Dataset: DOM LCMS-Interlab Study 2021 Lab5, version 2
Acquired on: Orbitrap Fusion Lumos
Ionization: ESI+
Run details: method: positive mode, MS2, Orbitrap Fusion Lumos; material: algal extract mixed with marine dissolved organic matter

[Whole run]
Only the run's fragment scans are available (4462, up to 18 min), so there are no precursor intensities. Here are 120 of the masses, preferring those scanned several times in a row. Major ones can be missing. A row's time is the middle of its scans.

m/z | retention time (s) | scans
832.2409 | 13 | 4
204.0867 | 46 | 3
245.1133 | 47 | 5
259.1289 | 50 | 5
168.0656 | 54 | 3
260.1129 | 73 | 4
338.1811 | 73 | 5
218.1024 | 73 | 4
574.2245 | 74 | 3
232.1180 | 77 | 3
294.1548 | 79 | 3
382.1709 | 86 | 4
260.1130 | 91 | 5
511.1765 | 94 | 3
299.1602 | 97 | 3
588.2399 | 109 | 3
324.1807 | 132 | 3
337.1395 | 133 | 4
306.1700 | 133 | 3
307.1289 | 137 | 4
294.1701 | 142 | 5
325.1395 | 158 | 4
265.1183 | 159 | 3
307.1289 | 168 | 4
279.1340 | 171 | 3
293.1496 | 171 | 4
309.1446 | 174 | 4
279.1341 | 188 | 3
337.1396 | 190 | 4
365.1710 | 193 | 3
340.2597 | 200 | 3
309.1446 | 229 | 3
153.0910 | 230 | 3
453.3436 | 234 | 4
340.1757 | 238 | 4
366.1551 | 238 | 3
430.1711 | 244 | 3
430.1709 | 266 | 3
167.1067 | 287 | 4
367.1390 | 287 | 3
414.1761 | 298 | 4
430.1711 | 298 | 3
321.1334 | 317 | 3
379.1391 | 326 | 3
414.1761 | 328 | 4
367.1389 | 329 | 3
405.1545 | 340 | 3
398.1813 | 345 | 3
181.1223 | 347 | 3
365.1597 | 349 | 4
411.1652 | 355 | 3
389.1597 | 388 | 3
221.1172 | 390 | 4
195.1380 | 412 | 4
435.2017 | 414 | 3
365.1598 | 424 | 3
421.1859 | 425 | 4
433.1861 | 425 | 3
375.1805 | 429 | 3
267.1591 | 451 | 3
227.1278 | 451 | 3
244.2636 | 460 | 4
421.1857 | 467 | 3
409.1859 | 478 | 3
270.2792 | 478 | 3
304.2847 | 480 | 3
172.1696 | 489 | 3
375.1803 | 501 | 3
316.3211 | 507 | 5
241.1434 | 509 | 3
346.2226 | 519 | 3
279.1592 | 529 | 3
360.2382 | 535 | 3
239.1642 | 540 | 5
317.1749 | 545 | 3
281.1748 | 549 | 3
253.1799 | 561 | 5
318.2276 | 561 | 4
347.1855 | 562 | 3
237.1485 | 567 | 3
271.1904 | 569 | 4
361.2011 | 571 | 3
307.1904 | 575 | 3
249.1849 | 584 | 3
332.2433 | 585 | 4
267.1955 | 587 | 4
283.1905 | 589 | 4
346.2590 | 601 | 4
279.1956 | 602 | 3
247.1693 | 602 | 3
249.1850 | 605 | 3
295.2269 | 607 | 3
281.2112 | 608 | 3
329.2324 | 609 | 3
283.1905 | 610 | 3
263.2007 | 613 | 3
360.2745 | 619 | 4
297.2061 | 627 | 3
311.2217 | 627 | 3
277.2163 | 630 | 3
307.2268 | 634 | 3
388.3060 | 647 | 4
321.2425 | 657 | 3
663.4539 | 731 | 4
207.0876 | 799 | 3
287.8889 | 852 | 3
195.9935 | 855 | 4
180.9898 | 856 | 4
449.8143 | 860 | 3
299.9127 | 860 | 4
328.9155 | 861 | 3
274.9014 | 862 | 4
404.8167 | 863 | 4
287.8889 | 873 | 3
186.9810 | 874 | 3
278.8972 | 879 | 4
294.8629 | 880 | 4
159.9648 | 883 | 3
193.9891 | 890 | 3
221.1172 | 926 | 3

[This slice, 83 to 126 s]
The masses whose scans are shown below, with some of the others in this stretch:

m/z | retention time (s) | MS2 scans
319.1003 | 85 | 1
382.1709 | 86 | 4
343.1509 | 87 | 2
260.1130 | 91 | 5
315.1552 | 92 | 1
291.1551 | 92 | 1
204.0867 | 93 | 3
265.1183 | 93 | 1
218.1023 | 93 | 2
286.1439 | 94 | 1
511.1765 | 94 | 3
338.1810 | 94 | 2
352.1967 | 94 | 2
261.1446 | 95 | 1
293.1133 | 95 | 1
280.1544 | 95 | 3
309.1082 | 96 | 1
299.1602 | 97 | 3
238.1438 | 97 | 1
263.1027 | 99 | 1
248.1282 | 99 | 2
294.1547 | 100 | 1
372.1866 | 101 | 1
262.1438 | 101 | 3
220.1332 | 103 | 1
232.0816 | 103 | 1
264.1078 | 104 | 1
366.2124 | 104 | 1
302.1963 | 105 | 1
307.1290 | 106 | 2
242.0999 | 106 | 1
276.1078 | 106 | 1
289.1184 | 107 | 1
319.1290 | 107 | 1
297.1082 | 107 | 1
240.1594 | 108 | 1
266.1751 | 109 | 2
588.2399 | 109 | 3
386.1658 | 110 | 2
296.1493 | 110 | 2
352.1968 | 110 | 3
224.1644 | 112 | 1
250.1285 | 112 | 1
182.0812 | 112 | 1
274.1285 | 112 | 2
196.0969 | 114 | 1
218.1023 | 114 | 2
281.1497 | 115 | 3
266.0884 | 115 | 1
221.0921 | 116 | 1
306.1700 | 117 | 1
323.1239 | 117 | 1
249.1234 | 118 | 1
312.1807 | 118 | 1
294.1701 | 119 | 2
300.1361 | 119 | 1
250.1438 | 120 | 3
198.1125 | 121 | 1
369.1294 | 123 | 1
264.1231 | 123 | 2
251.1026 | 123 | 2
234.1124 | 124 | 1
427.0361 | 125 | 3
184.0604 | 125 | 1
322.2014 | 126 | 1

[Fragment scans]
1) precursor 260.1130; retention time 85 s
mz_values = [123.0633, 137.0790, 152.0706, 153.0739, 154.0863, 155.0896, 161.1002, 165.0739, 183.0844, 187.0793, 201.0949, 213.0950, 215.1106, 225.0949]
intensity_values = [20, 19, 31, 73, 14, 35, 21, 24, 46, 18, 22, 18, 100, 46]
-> Ion formula C11H18NO6+; adduct and structure open. This scan alone may not settle the call. Some main peaks are unassigned, so the spectrum may be mixed.

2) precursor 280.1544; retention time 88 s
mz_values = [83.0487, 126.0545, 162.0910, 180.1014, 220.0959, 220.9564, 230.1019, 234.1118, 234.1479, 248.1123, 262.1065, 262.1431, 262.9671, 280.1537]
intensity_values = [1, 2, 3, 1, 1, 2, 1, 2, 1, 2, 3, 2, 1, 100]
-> Ion formula C15H22NO4+; adduct and structure open.
Peaks:
- m/z 83.0487 C5H7O+
- m/z 126.0545 C6H8NO2+
- m/z 162.0910 C10H12NO+
- m/z 180.1014 C10H14NO2+
- m/z 220.0959 C12H14NO3+ (C3H8O lost)
- m/z 234.1118 C13H16NO3+ (C2H6O lost)
- m/z 234.1479 C14H20NO2+ (CH2O2 lost)
- m/z 262.1431 C15H20NO3+ (H2O lost)
- m/z 280.1537 C15H22NO4+ precursor

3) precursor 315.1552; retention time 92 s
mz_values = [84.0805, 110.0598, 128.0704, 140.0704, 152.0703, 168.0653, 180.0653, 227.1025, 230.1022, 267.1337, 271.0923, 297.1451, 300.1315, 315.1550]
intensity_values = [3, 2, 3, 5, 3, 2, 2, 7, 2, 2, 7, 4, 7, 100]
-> Ion formula C14H23N2O6+; adduct and structure open.
Peaks:
- m/z 84.0805 C5H10N+
- m/z 110.0598 C6H8NO+
- m/z 128.0704 C6H10NO2+
- m/z 140.0704 C7H10NO2+
- m/z 152.0703 C8H10NO2+
- m/z 168.0653 C8H10NO3+
- m/z 180.0653 C9H10NO3+
- m/z 227.1025 C10H15N2O4+ (C4H8O2 lost)
- m/z 230.1022 C10H16NO5+ (C4H7NO lost)
- m/z 267.1337 C13H19N2O4+ (CH4O2 lost)
- m/z 271.0923 C11H15N2O6+ (C3H8 lost)
- m/z 300.1315 C13H20N2O6+•
- m/z 315.1550 C14H23N2O6+ precursor

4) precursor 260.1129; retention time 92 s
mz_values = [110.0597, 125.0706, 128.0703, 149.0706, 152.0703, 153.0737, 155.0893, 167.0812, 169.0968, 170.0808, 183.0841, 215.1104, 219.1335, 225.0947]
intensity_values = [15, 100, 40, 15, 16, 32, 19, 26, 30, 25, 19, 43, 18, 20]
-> Ion formula probably C11H18NO6+. This scan alone may not settle the call. Some main peaks are unassigned, so the spectrum may be mixed.

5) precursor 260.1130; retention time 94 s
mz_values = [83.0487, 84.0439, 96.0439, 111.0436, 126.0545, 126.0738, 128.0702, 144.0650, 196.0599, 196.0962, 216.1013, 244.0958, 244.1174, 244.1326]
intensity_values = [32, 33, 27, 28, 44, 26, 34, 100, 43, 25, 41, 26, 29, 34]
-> Ion formula probably C11H18NO6+.
Peaks:
- m/z 83.0487 C5H7O+
- m/z 84.0439 C4H6NO+
- m/z 96.0439 C5H6NO+
- m/z 111.0436 C6H7O2+
- m/z 126.0545 C6H8NO2+
- m/z 128.0702 C6H10NO2+
- m/z 144.0650 C6H10NO3+
- m/z 196.0599 C9H10NO4+
- m/z 196.0962 C10H14NO3+ (CH2O2 + H2O lost)

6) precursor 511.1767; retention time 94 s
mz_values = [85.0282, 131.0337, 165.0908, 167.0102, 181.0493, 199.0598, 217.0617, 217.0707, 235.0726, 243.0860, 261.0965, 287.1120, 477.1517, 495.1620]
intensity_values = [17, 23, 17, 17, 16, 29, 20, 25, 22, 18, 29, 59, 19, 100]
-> Small ions: 165.0908 C10H13O2+, 131.0337 C5H7O4+, 85.0282 C4H5O2+.

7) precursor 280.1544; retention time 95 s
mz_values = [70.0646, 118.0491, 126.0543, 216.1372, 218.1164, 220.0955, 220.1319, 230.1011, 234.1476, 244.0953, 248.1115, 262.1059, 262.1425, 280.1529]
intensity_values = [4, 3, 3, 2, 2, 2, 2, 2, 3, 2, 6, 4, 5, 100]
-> Ion formula C15H22NO4+; adduct and structure open.
Peaks:
- m/z 70.0646 C4H8N+
- m/z 118.0491 C4H8NO3+
- m/z 126.0543 C6H8NO2+
- m/z 216.1372 C14H18NO+ (CH2O2 + H2O lost)
- m/z 218.1164 C13H16NO2+ (C2H6O2 lost)
- m/z 220.0955 C12H14NO3+ (C3H8O lost)
- m/z 220.1319 C13H18NO2+ (C2H4O2 lost)
- m/z 234.1476 C14H20NO2+ (CH2O2 lost)
- m/z 262.1425 C15H20NO3+ (H2O lost)
- m/z 280.1529 C15H22NO4+ precursor

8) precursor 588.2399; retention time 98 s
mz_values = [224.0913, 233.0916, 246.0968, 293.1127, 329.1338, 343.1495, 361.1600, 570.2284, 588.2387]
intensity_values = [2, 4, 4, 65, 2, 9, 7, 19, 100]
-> Precursor loses H2O to 570.2284. Candidate ion formulas, none certain: C25H38N3O13+, score 0.39.

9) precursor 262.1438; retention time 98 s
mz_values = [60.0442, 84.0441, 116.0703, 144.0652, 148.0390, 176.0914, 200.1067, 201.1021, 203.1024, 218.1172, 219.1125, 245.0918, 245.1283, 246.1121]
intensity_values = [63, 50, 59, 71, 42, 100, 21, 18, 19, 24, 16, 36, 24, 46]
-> Ion formula C15H20NO3+; adduct and structure open. This scan alone may not settle the call.
Possible structures for C15H19NO3 [M+H]+ (probability):
- 0.27 CC1=C2CC34OC3(C)CC3NC34C(C)CC2OC1=O
- 0.23 O=C1C=C2C(CCN3C(=O)CC4CCCCC243)CO1
- 0.50 something else
Peaks:
- m/z 60.0442 C2H6NO+
- m/z 84.0441 C4H6NO+
- m/z 116.0703 C5H10NO2+
- m/z 144.0652 C6H10NO3+
- m/z 148.0390 C8H6NO2+
- m/z 200.1067 C13H14NO+ (C2H6O2 lost)
- m/z 218.1172 C13H16NO2+ (C2H4O lost)
- m/z 246.1121 C14H16NO3+ (CH4 lost)

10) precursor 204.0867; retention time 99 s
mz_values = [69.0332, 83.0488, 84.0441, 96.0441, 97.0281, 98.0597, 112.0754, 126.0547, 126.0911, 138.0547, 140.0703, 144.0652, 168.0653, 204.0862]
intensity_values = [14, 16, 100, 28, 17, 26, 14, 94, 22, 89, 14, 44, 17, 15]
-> Tentatively N-acetylglucosamine, CC(=O)NC1C(O)OC(CO)C(O)C1O or a related isomer (C8H15NO6, [M+H-H2O]+). Class: Organooxygen compounds.
Possible structures (probability):
- 0.27 N-acetylglucosamine, CC(=O)NC1C(O)OC(CO)C(O)C1O as [M+H-H2O]+
- 0.12 N-Acetyl-D-Mannosamine, CC(=O)NC(C=O)C(O)C(O)C(O)CO as [M+H-H2O]+
- 0.10 CC(=O)NC1C2OCC(O2)C(O)C1O as [M+H]+
- 0.04 CC(=O)NC1C(O)C(O)OC(CO)C1O as [M+H-H2O]+
- 0.47 something else
Peaks:
- m/z 69.0332 C4H5O+
- m/z 83.0488 C5H7O+
- m/z 84.0441 C4H6NO+
- m/z 96.0441 C5H6NO+
- m/z 97.0281 C5H5O2+
- m/z 98.0597 C5H8NO+
- m/z 112.0754 C6H10NO+ (C2H4O4 lost)
- m/z 126.0547 C6H8NO2+ (C2H6O3 lost)
- m/z 126.0911 C7H12NO+ (CH2O4 lost)
- m/z 138.0547 C7H8NO2+
- m/z 140.0703 C7H10NO2+ (CH2O2 + H2O lost)
- m/z 144.0652 C6H10NO3+ (C2H4O2 lost)
- m/z 168.0653 C8H10NO3+ (2 H2O lost)
- m/z 204.0862 C8H14NO5+ precursor

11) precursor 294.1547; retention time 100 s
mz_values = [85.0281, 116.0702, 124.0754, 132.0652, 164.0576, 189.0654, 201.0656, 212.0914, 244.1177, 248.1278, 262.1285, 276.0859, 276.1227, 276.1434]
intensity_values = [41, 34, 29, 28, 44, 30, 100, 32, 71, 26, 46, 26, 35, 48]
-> Ion C12H24NO7+, likely [M+H]+ of C12H23NO7; structure open. Class: Organooxygen compounds. This scan alone may not settle the call.
Peaks:
- m/z 85.0281 C4H5O2+
- m/z 116.0702 C5H10NO2+
- m/z 124.0754 C7H10NO+
- m/z 132.0652 C5H10NO3+
- m/z 212.0914 C10H14NO4+
- m/z 244.1177 C11H18NO5+
- m/z 262.1285 C11H20NO6+ (CH4O lost)
- m/z 276.1434 C12H22NO6+ (H2O lost)

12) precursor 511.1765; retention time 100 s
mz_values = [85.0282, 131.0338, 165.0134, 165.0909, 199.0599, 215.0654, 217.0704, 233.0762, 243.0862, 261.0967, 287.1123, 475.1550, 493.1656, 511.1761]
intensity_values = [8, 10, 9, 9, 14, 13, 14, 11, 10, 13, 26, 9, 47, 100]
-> Precursor loses H2O to 493.1656, 2 H2O to 475.1550. Candidate ion formulas, none certain: C19H31N2O14+, score 0.77. Assuming C19H31N2O14+: assigned ions: 493.1656 C19H29N2O13+, 475.1550 C19H27N2O12+, 287.1123 C13H19O7+, 261.0967 C11H17O7+, 243.0862 C11H15O6+, 233.0762 C8H13N2O6+, 217.0704 C9H13O6+, 215.0654 C8H11N2O5+, 199.0599 C9H11O5+, 165.0909 C10H13O2+, 165.0134 C3H5N2O6+, 131.0338 C5H7O4+, 85.0282 C4H5O2+.

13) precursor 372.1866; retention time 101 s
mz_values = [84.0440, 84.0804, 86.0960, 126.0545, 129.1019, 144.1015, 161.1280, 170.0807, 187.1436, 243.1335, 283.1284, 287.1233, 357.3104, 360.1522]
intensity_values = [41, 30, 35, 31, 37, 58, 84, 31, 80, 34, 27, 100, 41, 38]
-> Small ions: 170.0807 C8H12NO3+, 161.1280 C7H17N2O2+, 144.1015 C7H14NO2+, 129.1019 C6H13N2O+, 126.0545 C6H8NO2+, 86.0960 C5H12N+, 84.0804 C5H10N+, 84.0440 C4H6NO+. Possible markers: 86.0960 (leucine or isoleucine immonium), 84.0804 (lysine or pipecolate immonium), 84.0440 (glutamate or glutamine fragment).

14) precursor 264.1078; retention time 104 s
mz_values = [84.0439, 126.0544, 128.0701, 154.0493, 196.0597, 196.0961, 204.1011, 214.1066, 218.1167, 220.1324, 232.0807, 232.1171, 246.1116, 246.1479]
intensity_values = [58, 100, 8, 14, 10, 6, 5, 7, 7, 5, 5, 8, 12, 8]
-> Ion C10H18NO7+, likely [M+H]+ of C10H17NO7; structure open.
Peaks:
- m/z 84.0439 C4H6NO+
- m/z 126.0544 C6H8NO2+
- m/z 128.0701 C6H10NO2+
- m/z 154.0493 C7H8NO3+
- m/z 196.0597 C9H10NO4+
- m/z 232.0807 C9H14NO6+ (CH4O lost)

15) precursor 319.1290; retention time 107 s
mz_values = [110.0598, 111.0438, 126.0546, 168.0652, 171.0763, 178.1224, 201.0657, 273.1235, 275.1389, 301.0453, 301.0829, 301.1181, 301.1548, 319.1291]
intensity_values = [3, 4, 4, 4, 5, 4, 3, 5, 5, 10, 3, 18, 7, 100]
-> Ion C16H19N2O5+, likely [M+H]+ of C16H18N2O5; structure open. This scan alone may not settle the call.
Peaks:
- m/z 110.0598 C6H8NO+
- m/z 111.0438 C6H7O2+
- m/z 126.0546 C6H8NO2+
- m/z 168.0652 C8H10NO3+
- m/z 171.0763 C7H11N2O3+
- m/z 178.1224 C11H16NO+
- m/z 201.0657 C11H9N2O2+
- m/z 273.1235 C15H17N2O3+ (CH2O2 lost)
- m/z 275.1389 C15H19N2O3+ (CO2 lost)
- m/z 301.1181 C16H17N2O4+ (H2O lost)
- m/z 319.1291 C16H19N2O5+ precursor

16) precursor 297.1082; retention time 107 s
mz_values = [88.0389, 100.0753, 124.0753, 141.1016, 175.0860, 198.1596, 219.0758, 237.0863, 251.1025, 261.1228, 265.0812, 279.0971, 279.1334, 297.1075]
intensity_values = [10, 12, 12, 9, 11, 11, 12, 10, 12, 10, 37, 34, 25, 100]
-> Ion C13H17N2O6+, likely [M+H]+ of C13H16N2O6; structure open.
Peaks:
- m/z 88.0389 C3H6NO2+
- m/z 100.0753 C5H10NO+
- m/z 124.0753 C7H10NO+
- m/z 141.1016 C7H13N2O+
- m/z 175.0860 C10H11N2O+
- m/z 219.0758 C11H11N2O3+ (C2H6O3 lost)
- m/z 237.0863 C11H13N2O4+ (C2H4O2 lost)
- m/z 251.1025 C12H15N2O4+ (CH2O2 lost)
- m/z 265.0812 C12H13N2O5+ (CH4O lost)
- m/z 279.0971 C13H15N2O5+ (H2O lost)
- m/z 297.1075 C13H17N2O6+ precursor

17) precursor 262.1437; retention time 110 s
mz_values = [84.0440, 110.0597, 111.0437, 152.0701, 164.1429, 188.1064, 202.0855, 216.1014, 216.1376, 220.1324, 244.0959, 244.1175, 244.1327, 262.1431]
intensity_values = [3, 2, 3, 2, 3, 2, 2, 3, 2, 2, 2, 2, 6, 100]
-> Ion formula C15H20NO3+; adduct and structure open.
Peaks:
- m/z 84.0440 C4H6NO+
- m/z 110.0597 C6H8NO+
- m/z 111.0437 C6H7O2+
- m/z 152.0701 C8H10NO2+
- m/z 164.1429 C11H18N+ (C4H2O3 lost)
- m/z 188.1064 C12H14NO+ (C3H6O2 lost)
- m/z 202.0855 C12H12NO2+ (C3H8O lost)
- m/z 216.1014 C13H14NO2+ (C2H6O lost)
- m/z 216.1376 C14H18NO+ (CH2O2 lost)
- m/z 220.1324 C13H18NO2+ (C2H2O lost)
- m/z 244.1327 C15H18NO2+ (H2O lost)
- m/z 262.1431 C15H20NO3+ precursor

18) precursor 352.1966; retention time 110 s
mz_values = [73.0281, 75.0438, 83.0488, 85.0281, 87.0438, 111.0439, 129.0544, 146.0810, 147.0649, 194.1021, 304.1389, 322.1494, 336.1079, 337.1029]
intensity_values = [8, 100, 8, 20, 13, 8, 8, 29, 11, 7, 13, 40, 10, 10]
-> Ion formula probably C15H30NO8+.
Peaks:
- m/z 73.0281 C3H5O2+
- m/z 75.0438 C3H7O2+
- m/z 83.0488 C5H7O+
- m/z 85.0281 C4H5O2+
- m/z 87.0438 C4H7O2+
- m/z 111.0439 C6H7O2+
- m/z 129.0544 C6H9O3+
- m/z 147.0649 C6H11O4+
- m/z 194.1021 C7H16NO5+
- m/z 304.1389 C13H22NO7+
- m/z 322.1494 C13H24NO8+ (C2H6 lost)

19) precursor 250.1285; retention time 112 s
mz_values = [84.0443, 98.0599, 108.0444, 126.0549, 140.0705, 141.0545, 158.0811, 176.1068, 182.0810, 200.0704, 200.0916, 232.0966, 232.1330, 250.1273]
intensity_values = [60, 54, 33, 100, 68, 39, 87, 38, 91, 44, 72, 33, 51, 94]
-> Ion C10H20NO6+, likely [M+H]+ of C10H19NO6; structure open. Class: Organooxygen compounds.
Peaks:
- m/z 84.0443 C4H6NO+
- m/z 98.0599 C5H8NO+
- m/z 108.0444 C6H6NO+
- m/z 126.0549 C6H8NO2+
- m/z 140.0705 C7H10NO2+
- m/z 141.0545 C7H9O3+
- m/z 158.0811 C7H12NO3+ (C3H8O3 lost)
- m/z 182.0810 C9H12NO3+
- m/z 200.0916 C9H14NO4+
- m/z 250.1273 C10H20NO6+ precursor

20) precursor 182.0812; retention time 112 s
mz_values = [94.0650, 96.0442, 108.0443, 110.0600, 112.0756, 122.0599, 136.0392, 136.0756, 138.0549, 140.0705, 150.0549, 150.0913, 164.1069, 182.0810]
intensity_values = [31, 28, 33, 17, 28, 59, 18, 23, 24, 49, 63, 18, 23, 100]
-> Ion formula C9H12NO3+; adduct and structure open.
Peaks:
- m/z 94.0650 C6H8N+ (C3H4O3 lost)
- m/z 96.0442 C5H6NO+ (C4H6O2 lost)
- m/z 108.0443 C6H6NO+ (C3H6O2 lost)
- m/z 110.0600 C6H8NO+ (C3H4O2 lost)
- m/z 112.0756 C6H10NO+ (C3H2O2 lost)
- m/z 122.0599 C7H8NO+ (C2H4O2 lost)
- m/z 136.0392 C7H6NO2+ (C2H6O lost)
- m/z 136.0756 C8H10NO+ (CH2O2 lost)
- m/z 138.0549 C7H8NO2+ (C2H4O lost)
- m/z 140.0705 C7H10NO2+ (C2H2O lost)
- m/z 150.0549 C8H8NO2+ (CH4O lost)
- m/z 182.0810 C9H12NO3+ precursor

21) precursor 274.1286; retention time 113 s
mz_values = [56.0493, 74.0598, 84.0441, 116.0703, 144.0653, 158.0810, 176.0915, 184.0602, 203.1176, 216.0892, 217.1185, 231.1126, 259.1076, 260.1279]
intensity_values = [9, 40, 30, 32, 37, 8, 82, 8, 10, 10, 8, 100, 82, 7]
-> Ion formula probably C12H20NO6+.
Peaks:
- m/z 56.0493 C3H6N+
- m/z 74.0598 C3H8NO+
- m/z 84.0441 C4H6NO+
- m/z 116.0703 C5H10NO2+
- m/z 144.0653 C6H10NO3+
- m/z 158.0810 C7H12NO3+
- m/z 176.0915 C7H14NO4+ (C5H6O2 lost)
- m/z 184.0602 C8H10NO4+ (C4H10O2 lost)

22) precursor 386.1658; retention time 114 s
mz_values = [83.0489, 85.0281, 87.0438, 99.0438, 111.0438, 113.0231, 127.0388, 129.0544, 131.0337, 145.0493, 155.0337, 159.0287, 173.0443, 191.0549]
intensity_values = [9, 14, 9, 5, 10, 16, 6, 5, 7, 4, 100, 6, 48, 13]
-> Ion C14H28NO11+, likely [M+NH4]+ of C14H24O11; structure open. Class: Organooxygen compounds.
Peaks:
- m/z 83.0489 C5H7O+
- m/z 85.0281 C4H5O2+
- m/z 87.0438 C4H7O2+
- m/z 99.0438 C5H7O2+
- m/z 111.0438 C6H7O2+
- m/z 113.0231 C5H5O3+
- m/z 127.0388 C6H7O3+
- m/z 129.0544 C6H9O3+
- m/z 131.0337 C5H7O4+
- m/z 145.0493 C6H9O4+
- m/z 155.0337 C7H7O4+
- m/z 159.0287 C6H7O5+
- m/z 173.0443 C7H9O5+
- m/z 191.0549 C7H11O6+

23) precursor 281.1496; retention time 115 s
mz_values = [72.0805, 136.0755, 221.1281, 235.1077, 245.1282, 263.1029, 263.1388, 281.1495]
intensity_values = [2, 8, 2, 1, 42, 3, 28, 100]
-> Ion formula C14H21N2O4+; adduct and structure open.
Possible structures for C14H20N2O4 [M+H]+ (probability):
- 0.16 NCCCC(NC(Cc1ccccc1)C(=O)O)C(=O)O
- 0.09 2,5-bis(propylamino)terephthalic acid, CCCNc1cc(C(=O)O)c(NCCC)cc1C(=O)O
- 0.75 something else
Peaks:
- m/z 72.0805 C4H10N+
- m/z 136.0755 C8H10NO+
- m/z 221.1281 C12H17N2O2+ (C2H4O2 lost)
- m/z 245.1282 C14H17N2O2+ (2 H2O lost)
- m/z 263.1388 C14H19N2O3+ (H2O lost)
- m/z 281.1495 C14H21N2O4+ precursor

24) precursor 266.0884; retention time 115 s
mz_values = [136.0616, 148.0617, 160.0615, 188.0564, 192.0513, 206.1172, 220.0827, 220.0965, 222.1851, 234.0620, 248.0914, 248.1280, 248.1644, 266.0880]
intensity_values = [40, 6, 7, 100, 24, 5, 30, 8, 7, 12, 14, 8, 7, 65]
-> Ion C10H12N5O4+, likely [M+H]+ of C10H11N5O4; structure open. Class: Carboxylic acids and derivatives.
Possible structures for C10H11N5O4 [M+H]+ (probability):
- 0.10 COC(=O)CC(Nc1ncnc2nc[nH]c12)C(=O)O (in silico)
- 0.04 2-(7H-purin-6-ylamino)pentanedioic acid, O=C(O)CCC(Nc1ncnc2nc[nH]c12)C(=O)O
- 0.86 something else
Peaks:
- m/z 136.0616 C5H6N5+
- m/z 148.0617 C6H6N5+
- m/z 160.0615 C7H6N5+
- m/z 188.0564 C8H6N5O+ (C2H6O3 lost)
- m/z 192.0513 C7H6N5O2+ (C3H6O2 lost)
- m/z 220.0827 C9H10N5O2+ (CH2O2 lost)
- m/z 234.0620 C9H8N5O3+ (CH4O lost)
- m/z 266.0880 C10H12N5O4+ precursor

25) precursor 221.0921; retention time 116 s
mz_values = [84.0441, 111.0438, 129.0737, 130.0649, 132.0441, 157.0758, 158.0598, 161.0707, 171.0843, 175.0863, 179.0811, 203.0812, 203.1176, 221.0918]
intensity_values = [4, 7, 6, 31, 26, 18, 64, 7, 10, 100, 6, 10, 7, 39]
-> Ion formula C11H13N2O3+; adduct and structure open.
Peaks:
- m/z 84.0441 C4H6NO+
- m/z 111.0438 C6H7O2+
- m/z 130.0649 C9H8N+ (C2H5NO3 lost)
- m/z 132.0441 C8H6NO+ (C3H7NO2 lost)
- m/z 157.0758 C10H9N2+ (CH2O2 + H2O lost)
- m/z 158.0598 C10H8NO+ (CH5NO2 lost)
- m/z 161.0707 C9H9N2O+ (C2H4O2 lost)
- m/z 175.0863 C10H11N2O+ (CH2O2 lost)
- m/z 179.0811 C9H11N2O2+ (C2H2O lost)
- m/z 203.0812 C11H11N2O2+ (H2O lost)
- m/z 221.0918 C11H13N2O3+ precursor

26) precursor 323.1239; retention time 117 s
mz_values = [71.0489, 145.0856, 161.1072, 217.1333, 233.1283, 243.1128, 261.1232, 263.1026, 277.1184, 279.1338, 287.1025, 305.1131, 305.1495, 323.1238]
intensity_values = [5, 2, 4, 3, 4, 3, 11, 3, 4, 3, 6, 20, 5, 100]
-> Ion formula C15H19N2O6+; adduct and structure open.
Peaks:
- m/z 71.0489 C4H7O+
- m/z 145.0856 C7H13O3+
- m/z 161.1072 C10H13N2+
- m/z 217.1333 C13H17N2O+
- m/z 233.1283 C13H17N2O2+ (C2H2O4 lost)
- m/z 243.1128 C14H15N2O2+ (CH4O4 lost)
- m/z 261.1232 C14H17N2O3+ (CH2O3 lost)
- m/z 263.1026 C13H15N2O4+ (C2H4O2 lost)
- m/z 277.1184 C14H17N2O4+ (CH2O2 lost)
- m/z 279.1338 C14H19N2O4+ (CO2 lost)
- m/z 287.1025 C15H15N2O4+ (2 H2O lost)
- m/z 305.1131 C15H17N2O5+ (H2O lost)
- m/z 323.1238 C15H19N2O6+ precursor

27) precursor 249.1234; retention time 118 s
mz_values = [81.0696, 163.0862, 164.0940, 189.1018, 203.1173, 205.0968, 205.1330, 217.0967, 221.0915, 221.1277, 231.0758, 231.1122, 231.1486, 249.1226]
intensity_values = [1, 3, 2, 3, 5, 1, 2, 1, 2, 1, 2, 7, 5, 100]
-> Ion formula C13H17N2O3+; adduct and structure open.
Peaks:
- m/z 81.0696 C6H9+
- m/z 163.0862 C9H11N2O+ (C4H6O2 lost)
- m/z 164.0940 C9H12N2O+•
- m/z 189.1018 C11H13N2O+ (C2H4O2 lost)
- m/z 203.1173 C12H15N2O+ (CH2O2 lost)
- m/z 205.0968 C11H13N2O2+ (C2H4O lost)
- m/z 205.1330 C12H17N2O+ (CO2 lost)
- m/z 217.0967 C12H13N2O2+ (CH4O lost)
- m/z 221.0915 C11H13N2O3+ (C2H4 lost)
- m/z 221.1277 C12H17N2O2+ (CO lost)
- m/z 231.1122 C13H15N2O2+ (H2O lost)
- m/z 249.1226 C13H17N2O3+ precursor

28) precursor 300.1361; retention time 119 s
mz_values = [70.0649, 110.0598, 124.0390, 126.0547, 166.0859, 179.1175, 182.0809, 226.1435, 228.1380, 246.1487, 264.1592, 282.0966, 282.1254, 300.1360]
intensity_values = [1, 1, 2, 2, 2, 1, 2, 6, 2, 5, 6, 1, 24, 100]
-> Ion formula C15H23ClNO3+; adduct and structure open.
Peaks:
- m/z 70.0649 C4H8N+
- m/z 110.0598 C6H8NO+
- m/z 124.0390 C6H6NO2+
- m/z 126.0547 C6H8NO2+
- m/z 166.0859 C9H12NO2+
- m/z 182.0809 C9H12NO3+
- m/z 226.1435 C12H20NO3+ (C3H3Cl lost)
- m/z 228.1380 C15H18NO+
- m/z 246.1487 C15H20NO2+
- m/z 264.1592 C15H22NO3+ (HCl lost)
- m/z 282.1254 C15H21ClNO2+ (H2O lost)
- m/z 300.1360 C15H23ClNO3+ precursor

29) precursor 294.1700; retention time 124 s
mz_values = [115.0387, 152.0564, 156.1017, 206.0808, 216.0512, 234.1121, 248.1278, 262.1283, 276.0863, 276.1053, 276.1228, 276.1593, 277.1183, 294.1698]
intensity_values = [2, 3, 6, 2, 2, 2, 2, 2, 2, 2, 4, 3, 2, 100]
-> Ion formula C16H24NO4+; adduct and structure open.
Peaks:
- m/z 115.0387 C5H7O3+
- m/z 156.1017 C8H14NO2+
- m/z 206.0808 C11H12NO3+ (C5H12O lost)
- m/z 234.1121 C13H16NO3+ (C3H8O lost)
- m/z 248.1278 C14H18NO3+ (C2H6O lost)
- m/z 276.1593 C16H22NO3+ (H2O lost)
- m/z 294.1698 C16H24NO4+ precursor

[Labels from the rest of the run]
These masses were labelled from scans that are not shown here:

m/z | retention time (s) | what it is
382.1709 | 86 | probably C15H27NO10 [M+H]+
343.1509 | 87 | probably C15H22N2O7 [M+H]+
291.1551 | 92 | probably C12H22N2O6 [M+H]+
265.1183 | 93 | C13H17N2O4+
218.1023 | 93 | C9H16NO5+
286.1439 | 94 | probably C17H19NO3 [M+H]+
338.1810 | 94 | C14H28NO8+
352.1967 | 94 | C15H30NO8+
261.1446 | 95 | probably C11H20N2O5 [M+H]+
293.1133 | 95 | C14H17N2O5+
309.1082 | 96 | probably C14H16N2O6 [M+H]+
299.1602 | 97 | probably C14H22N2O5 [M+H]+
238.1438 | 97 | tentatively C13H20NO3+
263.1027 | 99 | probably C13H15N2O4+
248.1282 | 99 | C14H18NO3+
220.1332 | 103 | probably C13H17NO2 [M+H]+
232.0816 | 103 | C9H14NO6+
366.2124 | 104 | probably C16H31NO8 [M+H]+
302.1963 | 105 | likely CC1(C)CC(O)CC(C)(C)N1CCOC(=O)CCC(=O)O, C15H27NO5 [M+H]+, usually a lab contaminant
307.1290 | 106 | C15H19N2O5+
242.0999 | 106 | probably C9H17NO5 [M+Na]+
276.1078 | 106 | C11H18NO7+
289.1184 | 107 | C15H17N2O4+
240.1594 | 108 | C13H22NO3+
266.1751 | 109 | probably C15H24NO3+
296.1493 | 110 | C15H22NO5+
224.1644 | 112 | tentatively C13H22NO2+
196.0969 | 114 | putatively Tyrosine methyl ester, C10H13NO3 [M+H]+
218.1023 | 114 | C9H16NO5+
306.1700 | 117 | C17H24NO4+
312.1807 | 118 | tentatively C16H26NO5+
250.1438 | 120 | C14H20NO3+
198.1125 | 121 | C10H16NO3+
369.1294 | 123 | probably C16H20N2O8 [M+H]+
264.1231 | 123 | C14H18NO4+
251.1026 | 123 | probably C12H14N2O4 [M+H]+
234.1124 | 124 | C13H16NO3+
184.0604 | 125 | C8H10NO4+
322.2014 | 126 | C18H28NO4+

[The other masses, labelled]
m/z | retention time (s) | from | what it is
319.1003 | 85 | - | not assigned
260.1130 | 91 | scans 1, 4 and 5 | probably C11H18NO6+ (the spectrum may be mixed)
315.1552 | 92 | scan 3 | C14H23N2O6+
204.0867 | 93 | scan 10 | tentatively N-acetylglucosamine or an isomer, C8H15NO6 [M+H-H2O]+
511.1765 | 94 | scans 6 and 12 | not assigned
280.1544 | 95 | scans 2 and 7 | C15H22NO4+
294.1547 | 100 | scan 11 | probably C12H23NO7 [M+H]+
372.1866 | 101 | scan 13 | not assigned
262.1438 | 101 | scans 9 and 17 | probably C15H20NO3+
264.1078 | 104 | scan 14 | probably C10H17NO7 [M+H]+
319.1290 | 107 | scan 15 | probably C16H18N2O5 [M+H]+
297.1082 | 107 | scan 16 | probably C13H16N2O6 [M+H]+
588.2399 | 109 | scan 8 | not assigned
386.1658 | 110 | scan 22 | probably C14H24O11 [M+NH4]+
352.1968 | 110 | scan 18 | tentatively C15H30NO8+
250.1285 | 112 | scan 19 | probably C10H19NO6 [M+H]+
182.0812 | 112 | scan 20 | C9H12NO3+
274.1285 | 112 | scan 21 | tentatively C12H20NO6+
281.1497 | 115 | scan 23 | C14H21N2O4+
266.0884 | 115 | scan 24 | probably C10H11N5O4 [M+H]+
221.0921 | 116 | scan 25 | C11H13N2O3+
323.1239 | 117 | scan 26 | C15H19N2O6+
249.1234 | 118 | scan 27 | C13H17N2O3+
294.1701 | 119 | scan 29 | C16H24NO4+
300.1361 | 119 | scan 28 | C15H23ClNO3+
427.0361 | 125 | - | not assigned